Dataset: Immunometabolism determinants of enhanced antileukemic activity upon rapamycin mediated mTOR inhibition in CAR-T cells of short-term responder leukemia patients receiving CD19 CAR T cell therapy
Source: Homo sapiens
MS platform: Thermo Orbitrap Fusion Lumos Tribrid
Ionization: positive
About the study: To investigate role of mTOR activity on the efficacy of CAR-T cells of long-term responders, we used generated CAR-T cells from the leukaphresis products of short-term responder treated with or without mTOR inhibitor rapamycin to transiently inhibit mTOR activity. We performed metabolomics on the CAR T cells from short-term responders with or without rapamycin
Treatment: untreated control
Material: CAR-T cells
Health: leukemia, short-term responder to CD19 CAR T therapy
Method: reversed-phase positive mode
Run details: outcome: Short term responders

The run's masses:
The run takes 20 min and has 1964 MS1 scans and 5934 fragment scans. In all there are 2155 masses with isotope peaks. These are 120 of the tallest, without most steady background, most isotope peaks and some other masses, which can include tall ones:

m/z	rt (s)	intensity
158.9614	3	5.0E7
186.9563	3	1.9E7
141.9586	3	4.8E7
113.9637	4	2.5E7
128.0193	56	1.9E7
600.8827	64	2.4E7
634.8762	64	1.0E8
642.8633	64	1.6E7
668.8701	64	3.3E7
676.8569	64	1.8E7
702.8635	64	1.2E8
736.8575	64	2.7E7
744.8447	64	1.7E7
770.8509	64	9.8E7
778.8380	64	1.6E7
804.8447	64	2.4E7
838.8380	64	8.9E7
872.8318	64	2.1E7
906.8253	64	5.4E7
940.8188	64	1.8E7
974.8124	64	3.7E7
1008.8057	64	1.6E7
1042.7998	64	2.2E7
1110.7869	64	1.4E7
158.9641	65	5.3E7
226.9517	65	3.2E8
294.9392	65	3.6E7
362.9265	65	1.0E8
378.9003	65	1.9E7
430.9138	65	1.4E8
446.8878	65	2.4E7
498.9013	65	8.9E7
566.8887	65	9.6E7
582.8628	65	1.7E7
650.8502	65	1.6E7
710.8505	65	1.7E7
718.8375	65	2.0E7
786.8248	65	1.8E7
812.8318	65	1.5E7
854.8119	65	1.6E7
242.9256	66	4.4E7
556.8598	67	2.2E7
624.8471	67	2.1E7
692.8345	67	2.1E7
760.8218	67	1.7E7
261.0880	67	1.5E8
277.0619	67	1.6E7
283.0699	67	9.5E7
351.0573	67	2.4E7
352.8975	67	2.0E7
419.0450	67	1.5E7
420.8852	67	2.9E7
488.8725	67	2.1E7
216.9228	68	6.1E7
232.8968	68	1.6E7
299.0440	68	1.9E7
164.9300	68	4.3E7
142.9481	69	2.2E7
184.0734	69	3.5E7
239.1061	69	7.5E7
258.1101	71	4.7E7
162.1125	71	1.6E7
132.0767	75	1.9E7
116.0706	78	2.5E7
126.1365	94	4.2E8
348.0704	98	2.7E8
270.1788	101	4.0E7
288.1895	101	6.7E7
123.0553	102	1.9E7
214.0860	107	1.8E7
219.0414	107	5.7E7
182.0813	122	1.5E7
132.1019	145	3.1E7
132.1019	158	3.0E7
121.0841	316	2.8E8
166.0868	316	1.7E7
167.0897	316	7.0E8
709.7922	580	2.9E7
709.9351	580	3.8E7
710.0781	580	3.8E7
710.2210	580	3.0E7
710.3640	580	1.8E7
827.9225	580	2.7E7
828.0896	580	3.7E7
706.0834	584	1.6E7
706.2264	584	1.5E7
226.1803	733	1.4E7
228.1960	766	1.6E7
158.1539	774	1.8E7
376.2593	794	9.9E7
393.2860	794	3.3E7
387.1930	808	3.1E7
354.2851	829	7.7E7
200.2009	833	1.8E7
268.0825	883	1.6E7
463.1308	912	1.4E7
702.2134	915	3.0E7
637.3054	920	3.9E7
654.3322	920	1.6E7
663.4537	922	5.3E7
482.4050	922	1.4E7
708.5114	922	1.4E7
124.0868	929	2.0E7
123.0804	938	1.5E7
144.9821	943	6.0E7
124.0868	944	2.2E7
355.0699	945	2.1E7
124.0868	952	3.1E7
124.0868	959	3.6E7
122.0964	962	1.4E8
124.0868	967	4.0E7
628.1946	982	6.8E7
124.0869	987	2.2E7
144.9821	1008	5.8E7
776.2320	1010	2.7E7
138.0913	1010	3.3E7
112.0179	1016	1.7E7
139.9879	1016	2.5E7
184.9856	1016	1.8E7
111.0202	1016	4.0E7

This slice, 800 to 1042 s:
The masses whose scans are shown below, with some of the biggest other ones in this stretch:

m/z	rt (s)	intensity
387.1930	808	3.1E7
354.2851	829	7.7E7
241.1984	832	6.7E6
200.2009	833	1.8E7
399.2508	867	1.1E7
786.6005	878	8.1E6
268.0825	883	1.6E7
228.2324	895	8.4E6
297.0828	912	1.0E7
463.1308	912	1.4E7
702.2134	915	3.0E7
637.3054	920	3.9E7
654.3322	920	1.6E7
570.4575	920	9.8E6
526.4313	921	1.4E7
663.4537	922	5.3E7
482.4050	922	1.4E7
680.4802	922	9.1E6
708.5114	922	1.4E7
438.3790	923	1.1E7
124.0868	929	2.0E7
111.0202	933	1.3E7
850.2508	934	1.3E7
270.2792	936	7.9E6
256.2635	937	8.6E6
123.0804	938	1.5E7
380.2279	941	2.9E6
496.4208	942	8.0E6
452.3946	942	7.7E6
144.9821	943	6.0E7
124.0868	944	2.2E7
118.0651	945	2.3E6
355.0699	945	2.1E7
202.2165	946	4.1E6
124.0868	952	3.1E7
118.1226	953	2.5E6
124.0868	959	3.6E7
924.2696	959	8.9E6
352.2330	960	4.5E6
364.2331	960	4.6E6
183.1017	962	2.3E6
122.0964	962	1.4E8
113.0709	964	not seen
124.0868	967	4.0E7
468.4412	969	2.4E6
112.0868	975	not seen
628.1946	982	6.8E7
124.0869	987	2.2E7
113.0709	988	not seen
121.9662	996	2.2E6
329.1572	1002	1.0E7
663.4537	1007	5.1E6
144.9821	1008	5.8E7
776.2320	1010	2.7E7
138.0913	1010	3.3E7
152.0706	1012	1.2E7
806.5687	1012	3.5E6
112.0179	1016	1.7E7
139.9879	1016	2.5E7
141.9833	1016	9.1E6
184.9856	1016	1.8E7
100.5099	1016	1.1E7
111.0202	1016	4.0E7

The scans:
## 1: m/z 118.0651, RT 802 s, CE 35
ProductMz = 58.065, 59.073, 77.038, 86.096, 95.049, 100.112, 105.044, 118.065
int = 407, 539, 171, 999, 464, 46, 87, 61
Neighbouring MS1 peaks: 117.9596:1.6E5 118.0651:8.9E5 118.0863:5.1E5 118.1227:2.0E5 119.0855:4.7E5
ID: The ion is C8H8N+. Some main peaks are unassigned, so the spectrum may be mixed.

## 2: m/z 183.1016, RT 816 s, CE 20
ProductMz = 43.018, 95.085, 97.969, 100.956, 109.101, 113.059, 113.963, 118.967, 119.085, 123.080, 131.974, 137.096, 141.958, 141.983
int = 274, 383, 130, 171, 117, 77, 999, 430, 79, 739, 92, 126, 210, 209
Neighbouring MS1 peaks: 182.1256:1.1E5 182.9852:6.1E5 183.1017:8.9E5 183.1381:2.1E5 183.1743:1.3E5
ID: C10H15O3+; most likely C10H14O3 as [M+H]+. No structure assigned. Some main peaks are unassigned, so the spectrum may be mixed. The spectrum may be mixed.

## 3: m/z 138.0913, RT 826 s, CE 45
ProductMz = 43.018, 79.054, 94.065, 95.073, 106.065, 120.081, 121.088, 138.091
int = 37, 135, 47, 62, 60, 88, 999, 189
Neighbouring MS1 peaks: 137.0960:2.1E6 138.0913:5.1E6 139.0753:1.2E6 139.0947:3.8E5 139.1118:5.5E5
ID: The ion is C8H12NO+.
Fragment ions: 79.054: C6H7+ (loss of C2H5NO); 94.065: C6H8N+ (loss of C2H4O); 106.065: C7H8N+ (loss of CH4O); 120.081: C8H10N+ (loss of H2O); 121.088: C8H11N+•; 138.091: C8H12NO+ precursor
Possible structures (probability): 2,4,6-Trimethylpyridine 1-oxide, Cc1cc(C)[n+]([O-])c(C)c1 as [M+H]+ 0.17; 1-hydroxy-2,3,6-trimethylpyridin-1-ium, Cc1ccc(C)[n+](O)c1C as [M]+ 0.06; other 0.77

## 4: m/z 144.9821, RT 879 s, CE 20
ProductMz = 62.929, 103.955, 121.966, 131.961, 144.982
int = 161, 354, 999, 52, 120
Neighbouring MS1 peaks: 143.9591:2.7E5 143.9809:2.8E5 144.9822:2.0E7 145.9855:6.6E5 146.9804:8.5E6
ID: Reads as inorganic or metal-containing ion.

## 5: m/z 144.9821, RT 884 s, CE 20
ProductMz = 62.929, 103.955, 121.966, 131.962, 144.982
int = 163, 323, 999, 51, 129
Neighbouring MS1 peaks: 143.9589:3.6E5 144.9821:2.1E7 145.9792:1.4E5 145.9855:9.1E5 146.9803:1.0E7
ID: Reads as inorganic or metal-containing ion.

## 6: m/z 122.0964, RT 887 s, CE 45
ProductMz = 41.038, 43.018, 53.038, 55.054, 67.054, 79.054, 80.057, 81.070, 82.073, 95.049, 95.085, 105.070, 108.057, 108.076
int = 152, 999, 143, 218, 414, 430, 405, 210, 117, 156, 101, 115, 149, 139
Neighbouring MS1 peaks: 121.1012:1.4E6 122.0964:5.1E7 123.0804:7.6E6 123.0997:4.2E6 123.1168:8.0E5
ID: Ion formula probably C8H12N+. Some main peaks are unassigned, so the spectrum may be mixed.

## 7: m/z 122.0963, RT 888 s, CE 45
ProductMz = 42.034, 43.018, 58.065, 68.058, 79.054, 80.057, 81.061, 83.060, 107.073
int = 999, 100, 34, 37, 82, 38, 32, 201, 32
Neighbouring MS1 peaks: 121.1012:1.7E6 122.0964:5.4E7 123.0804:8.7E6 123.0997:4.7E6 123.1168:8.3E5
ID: C8H12N+; most likely C8H11N as [M+H]+. No structure assigned.
Fragment ions: 42.034: C2H4N+ (loss of C6H8); 79.054: C6H7+ (loss of C2H5N)
Possible structures for C8H11N [M+H]+ (probability): 2,4,6-Trimethylpyridine, Cc1cc(C)nc(C)c1 0.11; other 0.89

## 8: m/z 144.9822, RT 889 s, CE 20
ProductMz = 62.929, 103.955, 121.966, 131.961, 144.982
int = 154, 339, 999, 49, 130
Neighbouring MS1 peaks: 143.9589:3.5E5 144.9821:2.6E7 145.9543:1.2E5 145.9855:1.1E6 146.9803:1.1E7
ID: Reads as inorganic or metal-containing ion.

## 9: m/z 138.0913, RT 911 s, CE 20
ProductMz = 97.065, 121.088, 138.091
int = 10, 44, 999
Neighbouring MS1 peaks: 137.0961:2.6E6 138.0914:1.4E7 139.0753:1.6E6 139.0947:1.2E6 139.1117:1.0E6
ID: The ion is C8H12NO+. A better scan would help confirm this.
Fragment ions: 97.065: C6H9O+ (loss of C2H3N); 121.088: C8H11N+•; 138.091: C8H12NO+ precursor
Possible structures (probability): 2,4,6-Trimethylpyridine 1-oxide, Cc1cc(C)[n+]([O-])c(C)c1 as [M+H]+ 0.16; 1-hydroxy-2,3,6-trimethylpyridin-1-ium, Cc1ccc(C)[n+](O)c1C as [M]+ 0.05; other 0.79

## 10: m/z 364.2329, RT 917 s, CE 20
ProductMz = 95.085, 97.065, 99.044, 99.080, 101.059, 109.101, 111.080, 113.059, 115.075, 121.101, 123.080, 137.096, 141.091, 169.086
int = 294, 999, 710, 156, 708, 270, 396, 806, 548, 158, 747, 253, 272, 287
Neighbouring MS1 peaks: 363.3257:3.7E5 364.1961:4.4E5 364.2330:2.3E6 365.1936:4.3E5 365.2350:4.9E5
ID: The ion is C17H34NO7+.
Fragment ions: 95.085: C7H11+; 97.065: C6H9O+; 99.044: C5H7O2+; 99.080: C6H11O+; 101.059: C5H9O2+; 109.101: C8H13+; 111.080: C7H11O+; 113.059: C6H9O2+; 115.075: C6H11O2+; 121.101: C9H13+; 123.080: C8H11O+; 137.096: C9H13O+; 141.091: C8H13O2+; 169.086: C9H13O3+

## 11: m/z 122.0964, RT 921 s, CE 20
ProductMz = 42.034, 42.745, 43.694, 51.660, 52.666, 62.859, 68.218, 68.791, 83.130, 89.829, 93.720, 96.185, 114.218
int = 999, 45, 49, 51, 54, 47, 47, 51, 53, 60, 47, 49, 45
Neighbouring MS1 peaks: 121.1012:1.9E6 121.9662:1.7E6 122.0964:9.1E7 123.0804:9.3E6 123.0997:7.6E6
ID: The ion is C8H12N+. A better scan would help confirm this.
Fragment ions: 42.034: C2H4N+ (loss of C6H8)
Possible structures for C8H11N [M+H]+ (probability): 3,5-Xylidine, Cc1cc(C)cc(N)c1 0.23; other 0.77

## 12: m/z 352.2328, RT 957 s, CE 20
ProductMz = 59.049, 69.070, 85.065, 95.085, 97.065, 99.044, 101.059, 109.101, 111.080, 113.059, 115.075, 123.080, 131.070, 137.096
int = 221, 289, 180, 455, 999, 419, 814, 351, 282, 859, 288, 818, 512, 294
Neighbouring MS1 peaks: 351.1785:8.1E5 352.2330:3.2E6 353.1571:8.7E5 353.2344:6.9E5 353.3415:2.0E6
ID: C16H34NO7+; most likely C16H30O7 as [M+NH4]+. No structure assigned. Likely class: Organooxygen compounds.
Fragment ions: 59.049: C3H7O+; 69.070: C5H9+; 85.065: C5H9O+; 95.085: C7H11+; 97.065: C6H9O+; 99.044: C5H7O2+; 101.059: C5H9O2+; 109.101: C8H13+; 111.080: C7H11O+; 113.059: C6H9O2+; 115.075: C6H11O2+; 123.080: C8H11O+; 131.070: C6H11O3+; 137.096: C9H13O+

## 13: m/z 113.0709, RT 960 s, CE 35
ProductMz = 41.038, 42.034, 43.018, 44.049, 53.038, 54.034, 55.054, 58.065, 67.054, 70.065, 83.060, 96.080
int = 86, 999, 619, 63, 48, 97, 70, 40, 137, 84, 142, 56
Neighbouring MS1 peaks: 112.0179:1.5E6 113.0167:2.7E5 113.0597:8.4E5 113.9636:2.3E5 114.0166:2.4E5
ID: The ion is C5H9N2O+.
Fragment ions: 41.038: C3H5+ (loss of C2H4N2O); 42.034: C2H4N+ (loss of C3H5NO); 43.018: C2H3O+ (loss of C3H6N2); 44.049: C2H6N+ (loss of C3H3NO); 53.038: C4H5+ (loss of CH4N2O); 54.034: C3H4N+ (loss of C2H5NO); 55.054: C4H7+ (loss of CH2N2O); 58.065: C3H8N+ (loss of C2HNO); 70.065: C4H8N+ (loss of HNCO); 83.060: C4H7N2+ (loss of CH2O)

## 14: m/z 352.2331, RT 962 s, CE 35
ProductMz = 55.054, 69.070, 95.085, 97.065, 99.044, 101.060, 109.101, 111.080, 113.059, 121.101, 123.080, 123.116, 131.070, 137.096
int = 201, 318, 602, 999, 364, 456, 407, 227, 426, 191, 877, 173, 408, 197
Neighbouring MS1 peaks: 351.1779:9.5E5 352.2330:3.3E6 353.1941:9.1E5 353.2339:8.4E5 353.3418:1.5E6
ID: C16H34NO7+; most likely C16H30O7 as [M+NH4]+. No structure assigned. Likely class: Organooxygen compounds.
Fragment ions: 55.054: C4H7+; 69.070: C5H9+; 95.085: C7H11+; 97.065: C6H9O+; 99.044: C5H7O2+; 101.060: C5H9O2+; 109.101: C8H13+; 111.080: C7H11O+; 113.059: C6H9O2+; 121.101: C9H13+; 123.080: C8H11O+; 123.116: C9H15+; 131.070: C6H11O3+; 137.096: C9H13O+

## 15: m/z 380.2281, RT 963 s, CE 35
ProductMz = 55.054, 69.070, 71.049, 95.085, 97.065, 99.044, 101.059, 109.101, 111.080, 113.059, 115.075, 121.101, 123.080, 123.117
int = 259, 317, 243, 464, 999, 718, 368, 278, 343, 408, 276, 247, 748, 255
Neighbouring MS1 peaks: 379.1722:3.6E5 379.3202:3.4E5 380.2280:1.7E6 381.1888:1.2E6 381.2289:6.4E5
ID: C17H34NO8+; most likely C17H30O8 as [M+NH4]+. No structure assigned.
Fragment ions: 55.054: C4H7+; 69.070: C5H9+; 71.049: C4H7O+; 95.085: C7H11+; 97.065: C6H9O+; 99.044: C5H7O2+; 101.059: C5H9O2+; 109.101: C8H13+; 111.080: C7H11O+; 113.059: C6H9O2+; 115.075: C6H11O2+; 121.101: C9H13+; 123.080: C8H11O+; 123.117: C9H15+

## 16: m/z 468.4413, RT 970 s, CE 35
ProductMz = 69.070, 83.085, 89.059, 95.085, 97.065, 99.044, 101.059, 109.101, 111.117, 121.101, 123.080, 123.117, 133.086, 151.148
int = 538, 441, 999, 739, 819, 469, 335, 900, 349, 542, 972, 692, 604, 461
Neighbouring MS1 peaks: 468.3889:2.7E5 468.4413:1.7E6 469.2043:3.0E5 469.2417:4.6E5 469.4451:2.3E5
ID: Ion formula probably C29H58NO3+. The call may need more than this one scan.
Fragment ions: 69.070: C5H9+; 83.085: C6H11+; 95.085: C7H11+; 97.065: C6H9O+; 99.044: C5H7O2+; 101.059: C5H9O2+; 109.101: C8H13+; 111.117: C8H15+; 121.101: C9H13+; 123.080: C8H11O+; 123.117: C9H15+; 151.148: C11H19+

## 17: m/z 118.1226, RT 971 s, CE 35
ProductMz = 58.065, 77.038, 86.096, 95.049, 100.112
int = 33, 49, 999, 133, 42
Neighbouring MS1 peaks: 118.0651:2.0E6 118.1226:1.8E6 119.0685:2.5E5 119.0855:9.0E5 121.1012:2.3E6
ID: The ion is C6H16NO+.
Fragment ions: 86.096: C5H12N+ (loss of CH4O); 100.112: C6H14N+ (loss of H2O)
Possible structures for C6H15NO [M+H]+ (probability): N,N-diethylethanamine oxide, CC[N+]([O-])(CC)CC 0.11; other 0.89

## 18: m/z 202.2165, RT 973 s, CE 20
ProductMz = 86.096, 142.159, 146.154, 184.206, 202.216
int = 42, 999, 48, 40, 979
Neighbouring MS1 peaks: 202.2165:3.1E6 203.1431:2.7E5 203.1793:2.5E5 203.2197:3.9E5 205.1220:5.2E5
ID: C12H28NO+; most likely C12H27NO as [M+H]+. No structure assigned.
Fragment ions: 86.096: C5H12N+; 142.159: C9H20N+ (loss of C3H8O); 146.154: C8H20NO+ (loss of C4H8); 184.206: C12H26N+ (loss of H2O); 202.216: C12H28NO+ precursor

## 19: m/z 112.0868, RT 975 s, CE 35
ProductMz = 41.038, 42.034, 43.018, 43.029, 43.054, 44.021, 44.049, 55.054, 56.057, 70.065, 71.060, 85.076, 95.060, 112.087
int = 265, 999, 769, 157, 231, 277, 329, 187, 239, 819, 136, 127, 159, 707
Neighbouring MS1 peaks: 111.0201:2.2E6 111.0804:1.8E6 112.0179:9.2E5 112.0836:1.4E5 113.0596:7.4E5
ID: [M+H]+ of C5H9N3; best candidate, uncertain: 4,5-dimethyl-1H-imidazol-2-amine, Cc1nc(N)[nH]c1C.
Fragment ions: 41.038: C3H5+ (loss of C2H5N3); 42.034: C2H4N+ (loss of C3H6N2); 43.054: C3H7+ (loss of C2H3N3); 44.049: C2H6N+ (loss of C3H4N2); 55.054: C4H7+ (loss of CH3N3); 70.065: C4H8N+ (loss of CH2N2); 71.060: C3H7N2+ (loss of C2H3N); 85.076: C4H9N2+ (loss of HCN); 95.060: C5H7N2+ (loss of NH3); 112.087: C5H10N3+ precursor
Possible structures for C5H9N3 [M+H]+ (probability): 4,5-dimethyl-1H-imidazol-2-amine, Cc1nc(N)[nH]c1C 0.54; other 0.46

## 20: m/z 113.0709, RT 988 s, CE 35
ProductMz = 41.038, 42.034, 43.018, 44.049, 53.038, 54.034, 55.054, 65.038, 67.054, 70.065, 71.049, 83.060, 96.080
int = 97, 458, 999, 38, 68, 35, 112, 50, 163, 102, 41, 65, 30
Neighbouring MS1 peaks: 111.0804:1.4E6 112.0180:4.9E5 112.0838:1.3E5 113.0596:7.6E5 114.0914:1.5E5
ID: The ion is C5H9N2O+.
Fragment ions: 41.038: C3H5+ (loss of C2H4N2O); 42.034: C2H4N+ (loss of C3H5NO); 43.018: C2H3O+ (loss of C3H6N2); 53.038: C4H5+ (loss of CH4N2O); 55.054: C4H7+ (loss of CH2N2O); 70.065: C4H8N+ (loss of HNCO); 71.049: C4H7O+ (loss of CH2N2); 83.060: C4H7N2+ (loss of CH2O)

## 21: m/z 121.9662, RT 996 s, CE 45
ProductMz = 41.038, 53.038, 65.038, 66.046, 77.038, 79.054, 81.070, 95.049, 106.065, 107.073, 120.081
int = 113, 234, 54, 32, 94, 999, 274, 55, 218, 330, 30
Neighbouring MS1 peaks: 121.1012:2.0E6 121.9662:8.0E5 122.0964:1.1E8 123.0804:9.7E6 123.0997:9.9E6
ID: Formula: undetermined. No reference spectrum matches. The spectrum may be mixed.

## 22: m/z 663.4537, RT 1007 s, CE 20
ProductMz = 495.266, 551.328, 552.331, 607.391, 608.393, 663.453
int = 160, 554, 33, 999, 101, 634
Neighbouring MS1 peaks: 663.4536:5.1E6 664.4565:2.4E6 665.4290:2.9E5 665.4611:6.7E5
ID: Tentative: Tris(2,4-di-tert-butylphenyl)phosphate (C42H63O4P, [M+H]+), CC(C)(C)c1ccc(OP(=O)(Oc2ccc(C(C)(C)C)cc2C(C)(C)C)Oc2ccc(C(C)(C)C)cc2C(C)(C)C)c(C(C)(C)C)c1, or a close isomer.
Fragment ions: 495.266: C30H40O4P+; 551.328: C34H48O4P+; 607.391: C38H56O4P+ (loss of C4H8); 663.453: C42H64O4P+ precursor

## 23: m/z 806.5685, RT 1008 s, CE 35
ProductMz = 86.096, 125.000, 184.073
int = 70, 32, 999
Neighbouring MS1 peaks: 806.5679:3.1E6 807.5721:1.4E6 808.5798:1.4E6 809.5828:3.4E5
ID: Level 3: PC 38:6 | C46H80NO8P | [M+H]+. Sum composition; the individual chains are not resolved.
Fragment ions: 86.096: C5H12N+; 184.073: C5H15NO4P+

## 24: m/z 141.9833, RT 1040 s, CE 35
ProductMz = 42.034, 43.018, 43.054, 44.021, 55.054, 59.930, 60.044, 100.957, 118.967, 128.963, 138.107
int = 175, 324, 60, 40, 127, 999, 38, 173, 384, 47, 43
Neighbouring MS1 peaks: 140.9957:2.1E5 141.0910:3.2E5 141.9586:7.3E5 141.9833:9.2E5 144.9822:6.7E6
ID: Reads as inorganic or metal-containing ion.

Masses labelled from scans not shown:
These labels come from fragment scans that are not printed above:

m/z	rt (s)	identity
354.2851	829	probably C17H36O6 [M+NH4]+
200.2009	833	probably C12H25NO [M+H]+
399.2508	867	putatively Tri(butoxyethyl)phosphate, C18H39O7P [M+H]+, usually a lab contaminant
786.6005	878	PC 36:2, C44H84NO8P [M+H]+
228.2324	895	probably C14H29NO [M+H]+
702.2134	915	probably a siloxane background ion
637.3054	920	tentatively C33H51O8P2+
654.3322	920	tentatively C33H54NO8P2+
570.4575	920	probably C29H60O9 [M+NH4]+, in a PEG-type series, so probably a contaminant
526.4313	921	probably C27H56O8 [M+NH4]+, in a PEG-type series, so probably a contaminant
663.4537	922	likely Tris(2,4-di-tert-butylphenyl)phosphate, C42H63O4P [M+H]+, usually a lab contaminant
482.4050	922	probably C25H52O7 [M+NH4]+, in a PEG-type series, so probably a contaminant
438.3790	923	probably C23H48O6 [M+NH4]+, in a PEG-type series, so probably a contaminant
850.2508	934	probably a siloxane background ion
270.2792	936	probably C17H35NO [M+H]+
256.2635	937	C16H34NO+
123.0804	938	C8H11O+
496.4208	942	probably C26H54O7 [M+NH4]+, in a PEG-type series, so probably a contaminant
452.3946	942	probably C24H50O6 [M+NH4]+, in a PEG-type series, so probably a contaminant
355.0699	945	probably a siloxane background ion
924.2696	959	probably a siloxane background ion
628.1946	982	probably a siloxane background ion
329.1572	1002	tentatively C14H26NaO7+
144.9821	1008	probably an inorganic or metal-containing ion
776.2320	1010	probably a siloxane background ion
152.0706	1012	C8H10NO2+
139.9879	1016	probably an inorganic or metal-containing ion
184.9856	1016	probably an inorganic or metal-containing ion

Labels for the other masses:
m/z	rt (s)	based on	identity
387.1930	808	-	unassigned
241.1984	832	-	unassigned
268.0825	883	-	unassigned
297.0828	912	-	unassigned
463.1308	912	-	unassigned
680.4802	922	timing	probably [M+NH4]+ of the molecule that gives 663.4537 (likely Tris(2,4-di-tert-butylphenyl)phosphate), usually a lab contaminant
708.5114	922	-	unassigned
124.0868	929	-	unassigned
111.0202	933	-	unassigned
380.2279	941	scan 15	probably C17H30O8 [M+NH4]+
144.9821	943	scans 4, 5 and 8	probably an inorganic or metal-containing ion
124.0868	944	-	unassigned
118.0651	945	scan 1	probably C8H8N+ (the spectrum may be mixed)
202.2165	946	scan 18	probably C12H27NO [M+H]+
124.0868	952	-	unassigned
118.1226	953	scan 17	C6H16NO+
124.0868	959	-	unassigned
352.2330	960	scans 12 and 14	probably C16H30O7 [M+NH4]+
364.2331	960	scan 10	C17H34NO7+
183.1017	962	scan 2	probably C10H14O3 [M+H]+ (the spectrum may be mixed)
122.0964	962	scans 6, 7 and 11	probably C8H11N [M+H]+
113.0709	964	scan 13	C5H9N2O+ (not in the survey scan, so doubtful)
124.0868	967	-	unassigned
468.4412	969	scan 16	tentatively C29H58NO3+
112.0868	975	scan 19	tentatively 4,5-dimethyl-1H-imidazol-2-amine, C5H9N3 [M+H]+ (not in the survey scan, so doubtful)
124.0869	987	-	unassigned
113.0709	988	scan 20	C5H9N2O+ (not in the survey scan, so doubtful)
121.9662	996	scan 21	unassigned
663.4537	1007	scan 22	tentatively Tris(2,4-di-tert-butylphenyl)phosphate or an isomer, C42H63O4P [M+H]+, usually a lab contaminant
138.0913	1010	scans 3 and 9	C8H12NO+
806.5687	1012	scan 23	PC 38:6, C46H80NO8P [M+H]+
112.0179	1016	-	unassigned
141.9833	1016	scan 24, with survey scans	probably an isotope peak of 139.9879
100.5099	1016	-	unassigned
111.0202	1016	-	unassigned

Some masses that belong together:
- At 922 s, 2 masses probably come from one molecule, likely Tris(2,4-di-tert-butylphenyl)phosphate (C42H63O4P), usually a lab contaminant: 663.4537 [M+H]+ and 680.4802 [M+NH4]+.